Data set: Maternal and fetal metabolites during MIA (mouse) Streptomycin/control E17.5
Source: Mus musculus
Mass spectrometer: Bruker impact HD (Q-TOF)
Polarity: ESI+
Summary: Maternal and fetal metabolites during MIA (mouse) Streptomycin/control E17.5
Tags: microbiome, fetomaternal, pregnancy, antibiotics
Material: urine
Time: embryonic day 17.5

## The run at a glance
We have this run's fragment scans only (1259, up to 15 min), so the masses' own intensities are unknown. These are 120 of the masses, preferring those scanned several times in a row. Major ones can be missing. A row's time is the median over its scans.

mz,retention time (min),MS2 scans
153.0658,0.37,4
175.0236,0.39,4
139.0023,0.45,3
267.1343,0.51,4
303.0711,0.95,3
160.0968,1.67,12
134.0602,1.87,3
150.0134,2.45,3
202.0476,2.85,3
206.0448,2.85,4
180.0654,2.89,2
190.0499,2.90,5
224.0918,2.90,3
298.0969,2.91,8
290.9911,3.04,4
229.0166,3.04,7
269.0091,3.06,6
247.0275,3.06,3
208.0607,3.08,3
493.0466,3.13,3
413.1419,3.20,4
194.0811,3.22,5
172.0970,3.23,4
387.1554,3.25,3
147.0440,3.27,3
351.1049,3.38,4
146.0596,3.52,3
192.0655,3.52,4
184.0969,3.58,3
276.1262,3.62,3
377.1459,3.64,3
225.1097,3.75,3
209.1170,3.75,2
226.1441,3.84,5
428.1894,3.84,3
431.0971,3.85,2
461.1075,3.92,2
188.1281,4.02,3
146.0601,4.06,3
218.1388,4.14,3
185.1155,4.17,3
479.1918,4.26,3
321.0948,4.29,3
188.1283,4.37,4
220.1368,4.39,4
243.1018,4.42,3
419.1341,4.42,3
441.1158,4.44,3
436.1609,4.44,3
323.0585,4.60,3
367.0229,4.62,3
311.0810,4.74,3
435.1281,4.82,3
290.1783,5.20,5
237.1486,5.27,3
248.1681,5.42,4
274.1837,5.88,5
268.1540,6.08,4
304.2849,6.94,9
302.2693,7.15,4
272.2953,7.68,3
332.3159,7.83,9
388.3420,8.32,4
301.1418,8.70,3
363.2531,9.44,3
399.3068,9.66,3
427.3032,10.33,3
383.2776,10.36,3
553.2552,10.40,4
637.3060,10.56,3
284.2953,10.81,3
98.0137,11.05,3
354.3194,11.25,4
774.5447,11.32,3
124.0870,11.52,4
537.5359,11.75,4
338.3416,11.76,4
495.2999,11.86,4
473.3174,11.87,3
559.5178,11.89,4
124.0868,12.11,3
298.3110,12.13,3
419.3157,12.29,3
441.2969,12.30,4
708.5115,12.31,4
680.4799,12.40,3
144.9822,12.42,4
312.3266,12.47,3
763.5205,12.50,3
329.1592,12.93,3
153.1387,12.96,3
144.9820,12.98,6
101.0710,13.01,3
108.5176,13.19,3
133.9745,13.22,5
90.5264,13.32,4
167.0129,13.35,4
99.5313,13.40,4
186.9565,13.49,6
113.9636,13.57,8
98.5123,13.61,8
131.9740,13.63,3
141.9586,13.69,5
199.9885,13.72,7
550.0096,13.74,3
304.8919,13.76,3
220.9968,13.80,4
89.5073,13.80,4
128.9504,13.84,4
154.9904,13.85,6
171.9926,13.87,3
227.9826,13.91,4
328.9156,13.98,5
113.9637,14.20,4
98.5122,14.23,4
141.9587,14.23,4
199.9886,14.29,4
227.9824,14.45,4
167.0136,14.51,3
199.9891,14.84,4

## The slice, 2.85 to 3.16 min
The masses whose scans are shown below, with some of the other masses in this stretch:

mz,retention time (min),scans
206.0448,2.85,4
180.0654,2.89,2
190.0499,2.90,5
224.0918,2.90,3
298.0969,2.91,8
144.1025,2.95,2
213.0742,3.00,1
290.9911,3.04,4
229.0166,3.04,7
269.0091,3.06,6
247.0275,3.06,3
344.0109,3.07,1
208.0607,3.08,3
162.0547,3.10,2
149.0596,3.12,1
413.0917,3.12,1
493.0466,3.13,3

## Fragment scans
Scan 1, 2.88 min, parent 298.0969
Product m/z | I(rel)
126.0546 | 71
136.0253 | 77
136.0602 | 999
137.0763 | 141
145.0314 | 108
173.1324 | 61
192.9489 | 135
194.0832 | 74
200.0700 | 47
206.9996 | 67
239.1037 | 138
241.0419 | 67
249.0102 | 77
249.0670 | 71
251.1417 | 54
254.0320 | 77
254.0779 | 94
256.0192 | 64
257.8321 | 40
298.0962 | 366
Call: Tentatively 5'-methylthioadenosine, CSCC1OC(n2cnc3c(N)ncnc32)C(O)C1O or a related isomer (C11H15N5O3S, [M+H]+). Confidence 0.61.
Possible structures for C11H15N5O3S [M+H]+ (probability):
- 5'-methylthioadenosine, CSCC1OC(n2cnc3c(N)ncnc32)C(O)C1O (0.44)
- CSC1C(O)C(CO)OC1n1cnc2c(N)ncnc21 (0.04)
- other (0.52)
Peak assignments:
- 298.0962 = C11H16N5O3S+ (precursor)
- 145.0314 = C6H9O2S+ (loss of C5H7N5O)
- 126.0546 = C6H8NO2+ (loss of C5H8N4OS)

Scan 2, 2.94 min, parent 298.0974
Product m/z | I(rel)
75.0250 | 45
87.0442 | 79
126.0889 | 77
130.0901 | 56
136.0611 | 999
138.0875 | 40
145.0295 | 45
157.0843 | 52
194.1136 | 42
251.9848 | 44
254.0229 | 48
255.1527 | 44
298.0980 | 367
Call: [M+H]+ of C11H15N5O3S; best candidate, uncertain: 5'-methylthioadenosine, CSCC1OC(n2cnc3c(N)ncnc32)C(O)C1O. Confidence 0.56.
Possible structures for C11H15N5O3S [M+H]+ (probability):
- 5'-methylthioadenosine, CSCC1OC(n2cnc3c(N)ncnc32)C(O)C1O (0.56)
- CSC1C(O)C(CO)OC1n1cnc2c(N)ncnc21 (0.10)
- CSCC1OC(n2cnc3ncnc(N)c32)C(O)C1O (0.04)
- CC(O)C1OC(n2cnc3c(N)ncnc32)C(S)C1O (0.03)
- other (0.27)
Peak assignments:
- 298.0980 = C11H16N5O3S+ (precursor)
- 138.0875 = C3H12N3O3+ (loss of C8H4N2S)
- 136.0611 = C5H6N5+ (loss of C6H10O3S)
- 87.0442 = C4H7O2+

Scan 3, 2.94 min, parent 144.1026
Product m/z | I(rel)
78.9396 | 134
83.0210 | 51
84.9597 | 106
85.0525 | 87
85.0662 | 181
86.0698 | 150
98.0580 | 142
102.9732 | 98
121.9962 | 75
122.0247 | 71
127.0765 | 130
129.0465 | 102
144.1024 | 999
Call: Ion formula probably C7H14NO2+.

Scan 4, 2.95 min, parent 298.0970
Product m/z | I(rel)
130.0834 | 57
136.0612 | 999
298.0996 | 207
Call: Likely 5'-methylthioadenosine, CSCC1OC(n2cnc3c(N)ncnc32)C(O)C1O or a close isomer (C11H15N5O3S, [M+H]+). Confidence 0.80.
Possible structures for C11H15N5O3S [M+H]+ (probability):
- 5'-methylthioadenosine, CSCC1OC(n2cnc3c(N)ncnc32)C(O)C1O (0.45)
- CC1(n2cnc3c(N)ncnc32)OC(CO)C(O)C1S (0.04)
- other (0.51)
Peak assignments:
- 298.0996 = C11H16N5O3S+ (precursor)
- 136.0612 = C5H6N5+ (loss of C6H10O3S)

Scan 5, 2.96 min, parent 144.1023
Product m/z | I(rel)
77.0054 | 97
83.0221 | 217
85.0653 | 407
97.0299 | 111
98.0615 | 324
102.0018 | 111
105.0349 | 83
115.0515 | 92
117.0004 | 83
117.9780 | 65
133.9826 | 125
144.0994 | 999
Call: Precursor loses C2H6O to 98.0615. Formula: undetermined. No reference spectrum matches.

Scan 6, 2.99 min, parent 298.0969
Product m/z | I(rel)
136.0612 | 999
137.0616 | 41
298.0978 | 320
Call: [M+H]+ of C11H15N5O3S; best candidate, uncertain: 5'-methylthioadenosine, CSCC1OC(n2cnc3c(N)ncnc32)C(O)C1O. Confidence 0.55.
Possible structures for C11H15N5O3S [M+H]+ (probability):
- 5'-methylthioadenosine, CSCC1OC(n2cnc3c(N)ncnc32)C(O)C1O (0.55)
- other (0.45)
Peak assignments:
- 298.0978 = C11H16N5O3S+ (precursor)
- 136.0612 = C5H6N5+ (loss of C6H10O3S)

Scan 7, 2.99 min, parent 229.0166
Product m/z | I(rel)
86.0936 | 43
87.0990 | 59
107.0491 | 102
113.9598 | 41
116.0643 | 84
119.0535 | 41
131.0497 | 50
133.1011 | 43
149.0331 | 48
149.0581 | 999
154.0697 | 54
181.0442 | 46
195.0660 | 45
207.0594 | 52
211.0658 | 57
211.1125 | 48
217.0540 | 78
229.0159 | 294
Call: Composition C9H9O5S+; not identified further. This ion alone may not settle the call. Much of the strong signal is not assigned to this ion.

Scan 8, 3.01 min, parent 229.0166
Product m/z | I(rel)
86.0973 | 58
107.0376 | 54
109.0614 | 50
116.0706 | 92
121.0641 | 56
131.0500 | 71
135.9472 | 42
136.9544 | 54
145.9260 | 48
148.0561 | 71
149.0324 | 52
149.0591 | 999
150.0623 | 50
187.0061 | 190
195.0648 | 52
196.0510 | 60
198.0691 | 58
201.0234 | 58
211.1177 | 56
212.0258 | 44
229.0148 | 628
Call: Precursor loses C2H2O to 187.0061, SO3 to 149.0591. Ranked ion formulas (unconfirmed): C9H9O5S+, score 0.83. The first would be C9H8O5S as [M+H]+. Assuming C9H9O5S+: assigned ions: 201.0234 C8H9O4S+, 187.0061 C7H7O4S+, 149.0591 C9H9O2+, 136.9544 C2HO5S+, 131.0500 C9H7O+, 121.0641 C8H9O+. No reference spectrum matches.

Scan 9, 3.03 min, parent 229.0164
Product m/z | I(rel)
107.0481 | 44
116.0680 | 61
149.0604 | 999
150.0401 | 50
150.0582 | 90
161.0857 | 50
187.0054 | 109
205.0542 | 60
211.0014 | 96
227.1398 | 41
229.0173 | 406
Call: Tentatively 3-(3-Hydroxyphenyl)propionic acid sulfate, O=C(O)CCc1cccc(OS(=O)(=O)O)c1 or a related isomer (C9H10O6S, [M+H-H2O]+). This ion alone may not settle the call. Confidence 0.53.
Peak assignments:
- 229.0173 = C9H9O5S+ (precursor)
- 187.0054 = C7H7O4S+ (loss of C2H2O)
- 149.0604 = C9H9O2+ (loss of SO3)
- 107.0481 = C7H7O+ (loss of C2H2O4S)

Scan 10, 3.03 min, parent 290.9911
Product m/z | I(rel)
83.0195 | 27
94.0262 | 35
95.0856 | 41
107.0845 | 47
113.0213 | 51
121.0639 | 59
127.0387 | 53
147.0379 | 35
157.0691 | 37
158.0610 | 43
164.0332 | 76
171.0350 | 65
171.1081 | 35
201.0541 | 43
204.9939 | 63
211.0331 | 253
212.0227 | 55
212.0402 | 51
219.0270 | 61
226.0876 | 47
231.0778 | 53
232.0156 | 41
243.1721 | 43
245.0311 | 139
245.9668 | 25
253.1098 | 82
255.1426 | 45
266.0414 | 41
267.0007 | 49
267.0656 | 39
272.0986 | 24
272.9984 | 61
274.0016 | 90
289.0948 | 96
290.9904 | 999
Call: Precursor loses SO3 to 211.0331. Formula: undetermined. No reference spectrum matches.

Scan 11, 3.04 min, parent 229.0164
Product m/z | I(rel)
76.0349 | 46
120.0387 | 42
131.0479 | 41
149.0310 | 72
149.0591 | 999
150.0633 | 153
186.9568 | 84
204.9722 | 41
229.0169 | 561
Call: Tentatively 3-(3-Hydroxyphenyl)propionic acid sulfate, O=C(O)CCc1cccc(OS(=O)(=O)O)c1 or a related isomer (C9H10O6S, [M+H-H2O]+). This ion alone may not settle the call. Confidence 0.52.
Peak assignments:
- 229.0169 = C9H9O5S+ (precursor)
- 149.0591 = C9H9O2+ (loss of SO3)

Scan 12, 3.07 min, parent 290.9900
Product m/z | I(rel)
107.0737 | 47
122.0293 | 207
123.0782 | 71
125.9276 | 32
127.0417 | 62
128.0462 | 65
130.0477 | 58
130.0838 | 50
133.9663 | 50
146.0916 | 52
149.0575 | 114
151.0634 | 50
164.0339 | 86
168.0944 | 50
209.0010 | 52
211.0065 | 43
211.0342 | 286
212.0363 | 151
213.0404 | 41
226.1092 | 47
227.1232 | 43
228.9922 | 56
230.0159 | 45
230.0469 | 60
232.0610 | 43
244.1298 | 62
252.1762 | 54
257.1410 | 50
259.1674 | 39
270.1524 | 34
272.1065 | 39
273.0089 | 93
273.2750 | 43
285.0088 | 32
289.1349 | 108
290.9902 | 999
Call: Precursor loses SO3 to 211.0342. Formula: undetermined. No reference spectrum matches.

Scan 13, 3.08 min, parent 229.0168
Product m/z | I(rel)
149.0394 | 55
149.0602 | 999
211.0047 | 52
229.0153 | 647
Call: Tentatively 3-(3-Hydroxyphenyl)propionic acid sulfate, O=C(O)CCc1cccc(OS(=O)(=O)O)c1 or a related isomer (C9H10O6S, [M+H-H2O]+). This ion alone may not settle the call. Confidence 0.53.
Peak assignments:
- 229.0153 = C9H9O5S+ (precursor)
- 149.0602 = C9H9O2+ (loss of SO3)

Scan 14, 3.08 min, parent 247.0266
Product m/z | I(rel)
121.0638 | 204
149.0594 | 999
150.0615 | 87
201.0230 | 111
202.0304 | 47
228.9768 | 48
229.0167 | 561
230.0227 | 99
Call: Elutes with scan 9, and the two masses fit one molecule, C9H10O6S, as [M+H-H2O]+ there and [M+H]+ here. [M+H]+ of C9H10O6S, probably 3-(3-Hydroxyphenyl)propionic acid sulfate, O=C(O)CCc1cccc(OS(=O)(=O)O)c1. Confidence 0.75.
Possible structures for C9H10O6S [M+H]+ (probability):
- 3-(3-Hydroxyphenyl)propionic acid sulfate, O=C(O)CCc1cccc(OS(=O)(=O)O)c1 (0.75)
- other (0.25)
Peak assignments:
- 229.0167 = C9H9O5S+ (loss of H2O)
- 201.0230 = C8H9O4S+ (loss of CH2O2)
- 149.0594 = C9H9O2+ (*c1cccc(CCC(=O)O)c1)
- 121.0638 = C8H9O+ (loss of CH2O5S)

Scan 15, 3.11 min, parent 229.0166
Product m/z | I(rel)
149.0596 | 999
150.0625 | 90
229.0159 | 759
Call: Elutes with scan 14, and together they fit one molecule, C9H10O6S, as [M+H]+ there and [M+H-H2O]+ here. Tentatively 3-(3-Hydroxyphenyl)propionic acid sulfate, O=C(O)CCc1cccc(OS(=O)(=O)O)c1 or a related isomer (C9H10O6S, [M+H-H2O]+). This ion alone may not settle the call. Confidence 0.52.
Peak assignments:
- 229.0159 = C9H9O5S+ (precursor)
- 149.0596 = C9H9O2+ (loss of SO3)

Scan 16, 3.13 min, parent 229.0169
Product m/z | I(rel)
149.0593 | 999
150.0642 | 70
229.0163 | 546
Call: Comes out with scan 14, and together they fit one molecule, C9H10O6S, as [M+H]+ there and [M+H-H2O]+ here. Tentatively 3-(3-Hydroxyphenyl)propionic acid sulfate, O=C(O)CCc1cccc(OS(=O)(=O)O)c1 or a related isomer (C9H10O6S, [M+H-H2O]+). This ion alone may not settle the call. Confidence 0.53.
Peak assignments:
- 229.0163 = C9H9O5S+ (precursor)
- 149.0593 = C9H9O2+ (loss of SO3)

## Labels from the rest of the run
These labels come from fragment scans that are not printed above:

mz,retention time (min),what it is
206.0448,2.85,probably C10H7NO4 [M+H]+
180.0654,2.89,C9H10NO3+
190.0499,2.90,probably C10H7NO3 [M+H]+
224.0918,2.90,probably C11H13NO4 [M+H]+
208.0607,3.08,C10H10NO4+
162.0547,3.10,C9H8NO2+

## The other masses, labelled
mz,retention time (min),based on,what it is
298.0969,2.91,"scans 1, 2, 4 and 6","likely 5'-methylthioadenosine or an isomer, C11H15N5O3S [M+H]+"
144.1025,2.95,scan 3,tentatively C7H14NO2+
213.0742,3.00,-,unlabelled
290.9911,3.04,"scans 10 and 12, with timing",probably [M+2Na-H]+ of the molecule that gives 247.0275 (likely 3-(3-Hydroxyphenyl)propionic acid sulfate)
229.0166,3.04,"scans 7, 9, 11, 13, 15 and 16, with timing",probably [M+H-H2O]+ of the molecule that gives 247.0275 (likely 3-(3-Hydroxyphenyl)propionic acid sulfate)
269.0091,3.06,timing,probably [M+Na]+ of the molecule that gives 247.0275 (likely 3-(3-Hydroxyphenyl)propionic acid sulfate)
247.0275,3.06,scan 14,"likely 3-(3-Hydroxyphenyl)propionic acid sulfate, C9H10O6S [M+H]+"
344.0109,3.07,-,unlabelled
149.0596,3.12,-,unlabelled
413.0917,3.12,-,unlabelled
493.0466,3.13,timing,probably [2M+H]+ of the molecule that gives 247.0275 (likely 3-(3-Hydroxyphenyl)propionic acid sulfate)

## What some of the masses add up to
- At 3.06 min, 5 masses probably come from one molecule, likely 3-(3-Hydroxyphenyl)propionic acid sulfate (C9H10O6S): 247.0275 [M+H]+, 269.0091 [M+Na]+, 229.0166 [M+H-H2O]+, 290.9911 [M+2Na-H]+ and 493.0466 [2M+H]+.